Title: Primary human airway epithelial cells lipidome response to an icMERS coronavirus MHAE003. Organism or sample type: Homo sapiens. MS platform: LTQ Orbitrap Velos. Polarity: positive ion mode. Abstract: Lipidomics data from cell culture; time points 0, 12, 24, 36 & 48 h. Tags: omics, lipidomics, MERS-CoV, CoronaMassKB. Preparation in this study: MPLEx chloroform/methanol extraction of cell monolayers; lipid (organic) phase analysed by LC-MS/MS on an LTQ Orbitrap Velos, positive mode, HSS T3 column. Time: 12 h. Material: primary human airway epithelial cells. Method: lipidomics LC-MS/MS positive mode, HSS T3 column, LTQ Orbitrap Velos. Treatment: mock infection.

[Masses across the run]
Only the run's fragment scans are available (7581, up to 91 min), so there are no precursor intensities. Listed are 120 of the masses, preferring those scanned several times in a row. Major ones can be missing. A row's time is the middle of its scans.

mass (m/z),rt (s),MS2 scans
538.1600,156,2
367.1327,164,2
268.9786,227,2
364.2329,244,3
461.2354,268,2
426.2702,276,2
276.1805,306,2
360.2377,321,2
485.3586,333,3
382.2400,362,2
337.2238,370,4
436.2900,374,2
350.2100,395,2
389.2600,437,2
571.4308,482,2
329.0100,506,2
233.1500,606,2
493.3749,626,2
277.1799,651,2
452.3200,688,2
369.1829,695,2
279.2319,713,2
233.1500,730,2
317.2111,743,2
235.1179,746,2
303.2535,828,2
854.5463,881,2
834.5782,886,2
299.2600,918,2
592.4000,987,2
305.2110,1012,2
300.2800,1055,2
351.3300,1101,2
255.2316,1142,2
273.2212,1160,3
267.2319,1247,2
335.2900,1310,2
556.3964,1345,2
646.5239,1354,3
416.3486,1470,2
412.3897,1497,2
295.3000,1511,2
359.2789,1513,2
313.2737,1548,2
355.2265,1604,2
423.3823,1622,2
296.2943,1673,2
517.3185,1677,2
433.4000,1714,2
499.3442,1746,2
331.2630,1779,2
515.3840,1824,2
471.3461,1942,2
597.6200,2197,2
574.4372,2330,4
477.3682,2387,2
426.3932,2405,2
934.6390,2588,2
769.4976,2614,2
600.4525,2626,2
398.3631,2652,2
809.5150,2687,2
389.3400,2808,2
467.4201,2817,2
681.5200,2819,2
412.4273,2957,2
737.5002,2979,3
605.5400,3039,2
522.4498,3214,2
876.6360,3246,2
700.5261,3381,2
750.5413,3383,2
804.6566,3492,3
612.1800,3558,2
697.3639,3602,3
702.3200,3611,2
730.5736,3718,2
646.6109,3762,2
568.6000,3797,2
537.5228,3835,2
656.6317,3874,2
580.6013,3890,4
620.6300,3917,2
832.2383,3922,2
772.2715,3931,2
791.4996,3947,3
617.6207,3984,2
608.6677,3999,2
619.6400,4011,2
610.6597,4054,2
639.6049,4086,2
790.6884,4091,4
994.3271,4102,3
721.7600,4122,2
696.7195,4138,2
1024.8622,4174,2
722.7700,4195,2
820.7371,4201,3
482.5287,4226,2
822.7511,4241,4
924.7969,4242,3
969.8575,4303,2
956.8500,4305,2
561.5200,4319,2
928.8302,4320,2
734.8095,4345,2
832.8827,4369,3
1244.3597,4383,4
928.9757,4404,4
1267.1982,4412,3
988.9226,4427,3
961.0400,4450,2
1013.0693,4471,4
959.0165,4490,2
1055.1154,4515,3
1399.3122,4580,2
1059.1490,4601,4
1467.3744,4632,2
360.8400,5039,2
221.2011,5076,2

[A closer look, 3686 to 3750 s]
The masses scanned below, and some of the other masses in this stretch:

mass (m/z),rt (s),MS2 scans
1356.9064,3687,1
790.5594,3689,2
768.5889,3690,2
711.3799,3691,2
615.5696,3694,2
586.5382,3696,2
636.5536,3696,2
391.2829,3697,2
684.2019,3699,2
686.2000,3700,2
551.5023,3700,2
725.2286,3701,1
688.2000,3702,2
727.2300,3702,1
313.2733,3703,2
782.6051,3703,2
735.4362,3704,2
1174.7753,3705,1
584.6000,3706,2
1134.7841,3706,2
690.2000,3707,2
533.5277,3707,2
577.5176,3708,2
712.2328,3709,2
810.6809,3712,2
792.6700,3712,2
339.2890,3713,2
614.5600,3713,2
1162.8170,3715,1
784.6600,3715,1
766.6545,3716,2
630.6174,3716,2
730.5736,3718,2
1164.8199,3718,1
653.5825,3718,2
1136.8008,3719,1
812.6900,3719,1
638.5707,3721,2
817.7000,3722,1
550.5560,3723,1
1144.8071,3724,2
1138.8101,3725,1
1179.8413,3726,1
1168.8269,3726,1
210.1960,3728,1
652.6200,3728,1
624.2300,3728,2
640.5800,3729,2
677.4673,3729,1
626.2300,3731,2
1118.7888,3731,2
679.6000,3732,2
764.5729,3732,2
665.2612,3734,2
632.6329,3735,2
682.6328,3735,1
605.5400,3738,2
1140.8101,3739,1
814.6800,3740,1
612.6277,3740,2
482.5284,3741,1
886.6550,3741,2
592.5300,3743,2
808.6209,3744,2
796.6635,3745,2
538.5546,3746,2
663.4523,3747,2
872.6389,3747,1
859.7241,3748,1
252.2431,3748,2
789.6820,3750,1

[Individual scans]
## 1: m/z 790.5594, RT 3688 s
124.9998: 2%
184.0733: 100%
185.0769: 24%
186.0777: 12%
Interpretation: Ion C42H81NO10P+, likely [M+H]+ of C42H80NO10P; structure open. Likely class: Glycerophospholipids.
Peak assignments: 184.0733 = C5H15NO4P+

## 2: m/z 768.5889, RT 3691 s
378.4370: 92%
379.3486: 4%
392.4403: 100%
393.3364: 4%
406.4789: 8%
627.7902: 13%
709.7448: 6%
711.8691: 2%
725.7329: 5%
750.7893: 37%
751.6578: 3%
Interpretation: A weak lead: PC 36:2, C44H84NO8P, [M+H-H2O]+. Much of the strong signal is not assigned to this ion.

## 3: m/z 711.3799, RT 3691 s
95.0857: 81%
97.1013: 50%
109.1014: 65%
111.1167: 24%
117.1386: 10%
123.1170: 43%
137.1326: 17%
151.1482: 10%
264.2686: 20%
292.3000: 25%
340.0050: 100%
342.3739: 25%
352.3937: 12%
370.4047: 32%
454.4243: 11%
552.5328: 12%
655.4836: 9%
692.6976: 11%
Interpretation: Small ions: 151.1482 C11H19+, 137.1326 C10H17+, 123.1170 C9H15+, 117.1386 C6H17N2+, 111.1167 C8H15+, 109.1014 C8H13+, 97.1013 C7H13+, 95.0857 C7H11+. No confident formula. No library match.

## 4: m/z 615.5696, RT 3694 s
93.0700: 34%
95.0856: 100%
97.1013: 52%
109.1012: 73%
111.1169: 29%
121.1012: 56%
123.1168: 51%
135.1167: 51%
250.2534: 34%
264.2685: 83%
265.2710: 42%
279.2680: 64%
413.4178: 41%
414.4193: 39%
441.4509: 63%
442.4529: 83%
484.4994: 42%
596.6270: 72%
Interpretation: Tentative composition C41H75O3+.
Ranked candidates for C41H74O3 [M+H]+: CCCCCC=CCC=CCCCCCCCCC1(CCCCCCCCC=CCC=CCCCCC)OCC(CCO)O1 38%; other 62%
Peak assignments: 93.0700 = C7H9+; 95.0856 = C7H11+; 97.1013 = C7H13+; 109.1012 = C8H13+; 111.1169 = C8H15+; 121.1012 = C9H13+; 123.1168 = C9H15+; 135.1167 = C10H15+; 279.2680 = C19H35O+; 414.4193 = C30H54+•; 442.4529 = C32H58+•; 484.4994 = C35H64+•

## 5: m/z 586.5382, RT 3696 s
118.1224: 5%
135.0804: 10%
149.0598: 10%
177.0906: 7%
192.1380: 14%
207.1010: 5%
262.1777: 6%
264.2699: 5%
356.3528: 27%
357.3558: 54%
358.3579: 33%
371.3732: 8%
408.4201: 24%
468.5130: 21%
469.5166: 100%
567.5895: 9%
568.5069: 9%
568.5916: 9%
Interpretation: Tentative composition C35H72NO5+.

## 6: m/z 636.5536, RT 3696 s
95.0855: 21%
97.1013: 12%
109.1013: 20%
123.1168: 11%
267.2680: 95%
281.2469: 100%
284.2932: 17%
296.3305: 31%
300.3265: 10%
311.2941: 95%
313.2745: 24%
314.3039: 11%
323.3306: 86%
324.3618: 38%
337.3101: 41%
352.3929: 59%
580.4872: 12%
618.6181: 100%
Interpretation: Tentative composition C39H74NO5+.
Peak assignments: 95.0855 = C7H11+; 97.1013 = C7H13+; 109.1013 = C8H13+; 123.1168 = C9H15+; 267.2680 = C18H35O+; 281.2469 = C18H33O2+; 284.2932 = C18H38NO+; 296.3305 = C20H42N+; 300.3265 = C19H42NO+; 311.2941 = C20H39O2+; 313.2745 = C19H37O3+; 314.3039 = C19H40NO2+; 323.3306 = C22H43O+; 324.3618 = C22H46N+; 337.3101 = C22H41O2+; 352.3929 = C24H50N+

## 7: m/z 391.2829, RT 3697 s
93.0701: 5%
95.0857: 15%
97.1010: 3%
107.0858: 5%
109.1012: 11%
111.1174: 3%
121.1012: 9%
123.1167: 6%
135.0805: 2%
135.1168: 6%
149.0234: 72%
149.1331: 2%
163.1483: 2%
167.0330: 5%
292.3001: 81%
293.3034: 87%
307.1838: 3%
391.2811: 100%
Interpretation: Small ions: 135.1168 C10H15+, 123.1167 C9H15+, 121.1012 C9H13+, 109.1012 C8H13+, 107.0858 C8H11+, 95.0857 C7H11+, 93.0701 C7H9+. No confident formula. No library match.

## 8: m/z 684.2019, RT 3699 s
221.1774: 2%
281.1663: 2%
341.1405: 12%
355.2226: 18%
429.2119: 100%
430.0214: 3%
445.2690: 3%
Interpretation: Likely siloxane background ion. This scan alone may not settle the call.

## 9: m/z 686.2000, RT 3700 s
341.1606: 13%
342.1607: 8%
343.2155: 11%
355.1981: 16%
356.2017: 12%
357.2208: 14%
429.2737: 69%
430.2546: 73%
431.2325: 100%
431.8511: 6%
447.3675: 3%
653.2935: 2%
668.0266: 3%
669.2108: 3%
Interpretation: Likely siloxane background ion. This scan alone may not settle the call.

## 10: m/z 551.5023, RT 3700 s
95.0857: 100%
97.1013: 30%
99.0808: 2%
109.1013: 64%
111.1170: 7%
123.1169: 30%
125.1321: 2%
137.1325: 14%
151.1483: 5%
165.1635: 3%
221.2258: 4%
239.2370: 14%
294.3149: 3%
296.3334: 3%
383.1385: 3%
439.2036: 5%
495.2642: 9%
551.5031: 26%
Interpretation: Composition C35H67O4+; not identified further. Likely class: Glycerolipids.
Peak assignments: 95.0857 = C7H11+; 97.1013 = C7H13+; 109.1013 = C8H13+; 111.1170 = C8H15+; 123.1169 = C9H15+; 137.1325 = C10H17+; 151.1483 = C11H19+; 239.2370 = C16H31O+; 551.5031 = C35H67O4+ precursor

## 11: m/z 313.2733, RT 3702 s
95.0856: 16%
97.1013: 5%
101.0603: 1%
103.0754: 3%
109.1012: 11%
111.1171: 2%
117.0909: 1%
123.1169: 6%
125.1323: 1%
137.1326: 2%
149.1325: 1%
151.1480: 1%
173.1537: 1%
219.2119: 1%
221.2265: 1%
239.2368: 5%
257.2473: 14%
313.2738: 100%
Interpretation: Likely the lipid MG 16:0 (C19H38O4, [M+H-H2O]+).
Peak assignments: 95.0856 = C7H11+; 97.1013 = C7H13+; 103.0754 = C5H11O2+; 109.1012 = C8H13+; 111.1171 = C8H15+; 117.0909 = C6H13O2+; 123.1169 = C9H15+; 125.1323 = C9H17+; 137.1326 = C10H17+; 151.1480 = C11H19+; 221.2265 = C16H29+ loss of C3H8O3; 239.2368 = C16H31O+ loss of C3H6O2; 257.2473 = C16H33O2+ loss of C3H4O; 313.2738 = C19H37O3+ precursor

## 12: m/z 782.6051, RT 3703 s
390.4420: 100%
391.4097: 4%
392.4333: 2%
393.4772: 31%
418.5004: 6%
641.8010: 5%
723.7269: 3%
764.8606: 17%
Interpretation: Tentative composition C45H85NO7P+. Much of the strong signal is not assigned to this ion.

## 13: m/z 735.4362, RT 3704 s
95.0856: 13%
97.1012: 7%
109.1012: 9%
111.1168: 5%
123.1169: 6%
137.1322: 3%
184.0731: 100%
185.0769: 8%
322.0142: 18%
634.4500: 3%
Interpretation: Small ions: 123.1169 C9H15+, 111.1168 C8H15+, 109.1012 C8H13+, 97.1012 C7H13+, 95.0856 C7H11+. No confident formula. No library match.

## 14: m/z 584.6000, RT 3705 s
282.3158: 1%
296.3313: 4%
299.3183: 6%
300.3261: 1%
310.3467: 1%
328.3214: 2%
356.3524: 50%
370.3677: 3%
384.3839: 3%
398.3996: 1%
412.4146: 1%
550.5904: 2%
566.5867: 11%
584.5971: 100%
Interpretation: Tentative formulas, best first: C37H78NO3+ 0.71. If right, neutral C37H77NO3, [M+H]+. Assuming C37H78NO3+: assigned ions: 566.5867 C37H76NO2+, 384.3839 C24H50NO2+, 370.3677 C23H48NO2+, 356.3524 C22H46NO2+, 296.3313 C20H42N+. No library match.

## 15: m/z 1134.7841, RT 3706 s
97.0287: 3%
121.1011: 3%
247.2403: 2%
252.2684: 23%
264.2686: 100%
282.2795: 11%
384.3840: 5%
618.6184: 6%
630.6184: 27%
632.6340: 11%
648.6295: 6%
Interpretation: Tentatively iGb3Cer d18:1/24:1, CCCCCCCCC=CCCCCCCCCCCCCCC(=O)NC(COC1OC(CO)C(OC2OC(CO)C(O)C(OC3OC(CO)C(O)C(O)C3O)C2O)C(O)C1O)C(O)C=CCCCCCCCCCCCCC or a related isomer (C60H111NO18, [M+H]+).
Peak assignments: 252.2684 = C17H34N+; 264.2686 = C18H34N+; 282.2795 = C18H36NO+; 384.3840 = C24H50NO2+; 630.6184 = C42H80NO2+; 632.6340 = C42H82NO2+; 648.6295 = C42H82NO3+

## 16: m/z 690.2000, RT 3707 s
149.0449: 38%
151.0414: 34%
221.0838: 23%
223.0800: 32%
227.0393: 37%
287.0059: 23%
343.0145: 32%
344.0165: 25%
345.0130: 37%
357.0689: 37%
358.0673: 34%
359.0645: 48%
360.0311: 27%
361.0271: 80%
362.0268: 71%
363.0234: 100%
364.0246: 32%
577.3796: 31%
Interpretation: Tentative formulas, best first: C32H36NO16+ 0.18. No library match.

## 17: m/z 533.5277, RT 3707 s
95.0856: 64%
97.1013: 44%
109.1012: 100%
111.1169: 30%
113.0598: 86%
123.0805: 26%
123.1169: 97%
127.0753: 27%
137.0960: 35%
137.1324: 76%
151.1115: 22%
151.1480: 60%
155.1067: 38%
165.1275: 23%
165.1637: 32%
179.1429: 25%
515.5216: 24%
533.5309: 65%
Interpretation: Ion C36H69O2+, likely [M+H]+ of C36H68O2; structure open.
Peak assignments: 95.0856 = C7H11+; 97.1013 = C7H13+; 109.1012 = C8H13+; 111.1169 = C8H15+; 113.0598 = C6H9O2+; 123.0805 = C8H11O+; 123.1169 = C9H15+; 127.0753 = C7H11O2+; 137.0960 = C9H13O+; 137.1324 = C10H17+; 151.1115 = C10H15O+; 151.1480 = C11H19+; 155.1067 = C9H15O2+; 165.1275 = C11H17O+; 165.1637 = C12H21+; 179.1429 = C12H19O+; 515.5216 = C36H67O+ loss of H2O; 533.5309 = C36H69O2+ precursor

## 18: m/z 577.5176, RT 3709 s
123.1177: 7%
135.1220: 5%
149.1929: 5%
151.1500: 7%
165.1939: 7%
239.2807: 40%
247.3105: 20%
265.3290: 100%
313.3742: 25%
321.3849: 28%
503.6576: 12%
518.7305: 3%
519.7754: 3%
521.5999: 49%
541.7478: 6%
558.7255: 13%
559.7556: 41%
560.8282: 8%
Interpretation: Composition C37H69O4+; not identified further. This scan alone may not settle the call.

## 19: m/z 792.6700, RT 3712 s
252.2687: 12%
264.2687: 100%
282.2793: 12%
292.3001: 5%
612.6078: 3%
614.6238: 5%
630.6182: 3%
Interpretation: Likely the lipid HexCer 42:2;O2 (C48H91NO8, [M+H-H2O]+).
Peak assignments: 252.2687 = C17H34N+; 264.2687 = C18H34N+; 282.2793 = C18H36NO+; 292.3001 = C20H38N+; 614.6238 = C42H80NO+

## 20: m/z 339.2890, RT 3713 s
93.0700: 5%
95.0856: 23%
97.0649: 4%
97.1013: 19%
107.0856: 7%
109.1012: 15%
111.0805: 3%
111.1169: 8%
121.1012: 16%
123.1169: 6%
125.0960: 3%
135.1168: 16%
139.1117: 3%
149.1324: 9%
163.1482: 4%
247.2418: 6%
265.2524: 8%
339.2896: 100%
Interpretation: Ion C21H39O3+, likely [M+H-H2O]+ of C21H40O4; structure open.
Peak assignments: 93.0700 = C7H9+; 95.0856 = C7H11+; 97.0649 = C6H9O+; 97.1013 = C7H13+; 107.0856 = C8H11+; 109.1012 = C8H13+; 111.0805 = C7H11O+; 111.1169 = C8H15+; 121.1012 = C9H13+; 123.1169 = C9H15+; 125.0960 = C8H13O+; 135.1168 = C10H15+; 139.1117 = C9H15O+; 149.1324 = C11H17+; 163.1482 = C12H19+; 247.2418 = C18H31+ loss of C3H8O3; 265.2524 = C18H33O+ loss of C3H6O2; 339.2896 = C21H39O3+ precursor

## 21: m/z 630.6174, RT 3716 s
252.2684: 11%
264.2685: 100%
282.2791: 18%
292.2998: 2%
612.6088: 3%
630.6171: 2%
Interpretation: ceramide; Cer 18:1;O2/24:1; C42H81NO3; [M+H-H2O]+.
Peak assignments: 252.2684 = C17H34N+; 264.2685 = C18H34N+; 282.2791 = C18H36NO+; 630.6171 = C42H80NO2+ precursor

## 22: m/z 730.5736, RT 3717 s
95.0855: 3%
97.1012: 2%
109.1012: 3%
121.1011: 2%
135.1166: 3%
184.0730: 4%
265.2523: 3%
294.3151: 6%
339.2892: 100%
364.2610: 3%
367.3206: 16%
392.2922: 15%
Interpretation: Composition C41H81NO7P+; not identified further.
Peak assignments: 294.3151 = C20H40N+; 339.2892 = C21H39O3+; 367.3206 = C23H43O3+

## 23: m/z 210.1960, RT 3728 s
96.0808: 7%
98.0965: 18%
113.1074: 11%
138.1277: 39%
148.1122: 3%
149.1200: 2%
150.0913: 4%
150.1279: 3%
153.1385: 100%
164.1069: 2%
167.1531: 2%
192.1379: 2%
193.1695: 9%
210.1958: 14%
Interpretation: Ion C12H24N3+, likely [M+H]+ of C12H23N3; structure open.
Peak assignments: 96.0808 = C6H10N+; 98.0965 = C6H12N+; 113.1074 = C6H13N2+ loss of C6H11N; 138.1277 = C9H16N+ loss of C3H8N2; 153.1385 = C9H17N2+ loss of C3H7N; 193.1695 = C12H21N2+ loss of NH3; 210.1958 = C12H24N3+ precursor

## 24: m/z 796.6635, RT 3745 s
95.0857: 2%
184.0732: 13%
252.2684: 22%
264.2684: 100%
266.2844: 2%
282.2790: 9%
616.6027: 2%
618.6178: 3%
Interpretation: Fragments are those of a hexosylceramide. Mass fits HexCer 18:1;O2/23:1, C47H89NO8, as [M+H]+.
Peak assignments: 252.2684 = C17H34N+; 264.2684 = C18H34N+; 282.2790 = C18H36NO+

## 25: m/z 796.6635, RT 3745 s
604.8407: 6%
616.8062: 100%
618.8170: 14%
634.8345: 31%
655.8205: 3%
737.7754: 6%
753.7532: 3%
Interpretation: Composition C47H90NO8+; not identified further. This scan alone may not settle the call. Much of the strong signal is not assigned to this ion.

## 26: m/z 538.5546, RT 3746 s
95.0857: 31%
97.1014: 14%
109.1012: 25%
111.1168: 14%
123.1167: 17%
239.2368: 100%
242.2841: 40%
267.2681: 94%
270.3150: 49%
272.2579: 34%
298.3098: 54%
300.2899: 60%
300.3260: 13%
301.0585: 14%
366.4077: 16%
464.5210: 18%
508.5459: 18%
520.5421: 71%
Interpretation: Ion C35H72NO2+, likely [M+H]+ of C35H71NO2; structure open.
Ranked candidates for C35H71NO2 [M+H]+: 2-(heptadecylamino)octadec-4-ene-1,3-diol, CCCCCCCCCCCCCC=CC(O)C(CO)NCCCCCCCCCCCCCCCCC 10%; other 90%
Peak assignments: 95.0857 = C7H11+; 97.1014 = C7H13+; 109.1012 = C8H13+; 111.1168 = C8H15+; 123.1167 = C9H15+; 239.2368 = C16H31O+; 242.2841 = C16H36N+; 267.2681 = C18H35O+; 270.3150 = C18H40N+; 272.2579 = C16H34NO2+; 298.3098 = C19H40NO+; 300.2899 = C18H38NO2+; 300.3260 = C19H42NO+; 366.4077 = C25H52N+; 464.5210 = C32H66N+ loss of C3H6O2; 508.5459 = C34H70NO+ loss of CH2O; 520.5421 = C35H70NO+ loss of H2O

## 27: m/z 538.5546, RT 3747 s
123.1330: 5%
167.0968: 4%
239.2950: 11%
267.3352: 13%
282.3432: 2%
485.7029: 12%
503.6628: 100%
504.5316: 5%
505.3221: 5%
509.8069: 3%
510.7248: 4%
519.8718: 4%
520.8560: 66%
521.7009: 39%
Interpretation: Composition C35H72NO2+; not identified further. This scan alone may not settle the call.

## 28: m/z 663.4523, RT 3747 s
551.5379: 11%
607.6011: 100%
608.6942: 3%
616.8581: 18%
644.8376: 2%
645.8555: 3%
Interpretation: Tentative composition C42H64O4P+. This scan alone may not settle the call. Much of the strong signal is not assigned to this ion.

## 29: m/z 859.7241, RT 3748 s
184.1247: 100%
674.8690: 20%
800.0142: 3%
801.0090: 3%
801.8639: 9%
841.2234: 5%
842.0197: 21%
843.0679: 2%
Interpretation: Likely the lipid SM 44:1;O3 (C49H99N2O7P, [M+H]+). This scan alone may not settle the call.

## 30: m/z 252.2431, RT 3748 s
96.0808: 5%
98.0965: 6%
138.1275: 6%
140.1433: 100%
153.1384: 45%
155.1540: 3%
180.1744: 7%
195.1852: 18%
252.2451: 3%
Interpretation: Ion C15H30N3+, likely [M+H]+ of C15H29N3; structure open.
Peak assignments: 96.0808 = C6H10N+; 98.0965 = C6H12N+; 138.1275 = C9H16N+; 140.1433 = C9H18N+; 153.1384 = C9H17N2+ loss of C6H13N; 180.1744 = C12H22N+ loss of C3H8N2; 195.1852 = C12H23N2+ loss of C3H7N; 252.2451 = C15H30N3+ precursor

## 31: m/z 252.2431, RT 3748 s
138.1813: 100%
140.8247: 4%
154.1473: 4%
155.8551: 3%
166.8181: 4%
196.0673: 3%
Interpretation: Composition C15H30N3+; not identified further. This scan alone may not settle the call. Much of the strong signal is not assigned to this ion.

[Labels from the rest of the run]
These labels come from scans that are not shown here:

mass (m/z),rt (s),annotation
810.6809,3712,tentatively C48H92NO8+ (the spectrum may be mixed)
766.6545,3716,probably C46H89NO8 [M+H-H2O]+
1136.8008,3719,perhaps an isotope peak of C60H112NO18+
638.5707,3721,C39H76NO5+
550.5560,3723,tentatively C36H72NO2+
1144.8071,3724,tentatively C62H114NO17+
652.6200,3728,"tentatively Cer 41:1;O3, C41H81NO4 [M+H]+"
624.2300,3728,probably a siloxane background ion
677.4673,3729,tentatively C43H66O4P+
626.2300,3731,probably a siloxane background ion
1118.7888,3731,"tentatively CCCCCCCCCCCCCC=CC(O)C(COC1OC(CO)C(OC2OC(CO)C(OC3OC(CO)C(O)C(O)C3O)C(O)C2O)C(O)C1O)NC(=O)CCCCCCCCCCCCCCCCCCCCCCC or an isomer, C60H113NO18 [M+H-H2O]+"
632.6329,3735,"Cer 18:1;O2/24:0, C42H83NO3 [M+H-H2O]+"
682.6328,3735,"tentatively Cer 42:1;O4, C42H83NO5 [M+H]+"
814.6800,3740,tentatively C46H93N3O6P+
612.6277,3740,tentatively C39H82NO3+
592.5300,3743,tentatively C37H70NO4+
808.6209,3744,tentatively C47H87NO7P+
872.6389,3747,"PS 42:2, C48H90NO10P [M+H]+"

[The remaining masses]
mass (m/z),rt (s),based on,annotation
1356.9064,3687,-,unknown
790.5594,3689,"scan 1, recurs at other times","probably C42H80NO10P [M+H]+ (perhaps background, or a peak's tail)"
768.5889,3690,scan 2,"tentatively PC 36:2, C44H84NO8P [M+H-H2O]+ (the spectrum may be mixed)"
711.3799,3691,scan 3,unknown
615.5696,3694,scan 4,tentatively C41H75O3+
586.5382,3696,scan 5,tentatively C35H72NO5+
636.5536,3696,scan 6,tentatively C39H74NO5+
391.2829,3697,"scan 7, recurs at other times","unknown (perhaps background, or a peak's tail)"
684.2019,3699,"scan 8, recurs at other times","probably a siloxane background ion (perhaps background, or a peak's tail)"
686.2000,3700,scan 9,probably a siloxane background ion
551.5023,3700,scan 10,C35H67O4+
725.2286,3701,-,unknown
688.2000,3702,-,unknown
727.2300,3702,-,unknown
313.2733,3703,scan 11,"likely MG 16:0, C19H38O4 [M+H-H2O]+"
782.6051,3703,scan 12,tentatively C45H85NO7P+ (the spectrum may be mixed)
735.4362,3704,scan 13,unknown
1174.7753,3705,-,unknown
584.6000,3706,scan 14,unknown
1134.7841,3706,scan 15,"tentatively iGb3Cer d18:1/24:1 or an isomer, C60H111NO18 [M+H]+"
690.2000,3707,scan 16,unknown
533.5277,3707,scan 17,probably C36H68O2 [M+H]+
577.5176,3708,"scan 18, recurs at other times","probably C37H69O4+ (perhaps background, or a peak's tail)"
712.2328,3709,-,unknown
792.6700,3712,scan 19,"likely HexCer 42:2;O2, C48H91NO8 [M+H-H2O]+"
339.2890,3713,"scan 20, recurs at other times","probably C21H40O4 [M+H-H2O]+ (perhaps background, or a peak's tail)"
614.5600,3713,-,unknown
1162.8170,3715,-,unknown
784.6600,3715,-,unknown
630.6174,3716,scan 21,"Cer 18:1;O2/24:1, C42H81NO3 [M+H-H2O]+"
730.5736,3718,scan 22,C41H81NO7P+
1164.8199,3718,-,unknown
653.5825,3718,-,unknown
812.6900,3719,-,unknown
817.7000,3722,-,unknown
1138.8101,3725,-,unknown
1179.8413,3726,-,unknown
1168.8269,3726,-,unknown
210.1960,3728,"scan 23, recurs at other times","probably C12H23N3 [M+H]+ (perhaps background, or a peak's tail)"
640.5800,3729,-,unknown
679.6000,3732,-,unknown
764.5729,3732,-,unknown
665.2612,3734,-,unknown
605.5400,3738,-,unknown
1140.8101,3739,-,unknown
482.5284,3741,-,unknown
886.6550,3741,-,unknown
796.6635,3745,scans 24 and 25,"HexCer 18:1;O2/23:1, C47H89NO8 [M+H]+"
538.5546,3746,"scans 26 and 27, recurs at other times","probably C35H71NO2 [M+H]+ (perhaps background, or a peak's tail)"
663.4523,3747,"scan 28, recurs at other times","tentatively C42H64O4P+ (the spectrum may be mixed) (perhaps background, or a peak's tail)"
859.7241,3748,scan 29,"likely SM 44:1;O3, C49H99N2O7P [M+H]+"
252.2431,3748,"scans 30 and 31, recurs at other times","probably C15H29N3 [M+H]+ (perhaps background, or a peak's tail)"
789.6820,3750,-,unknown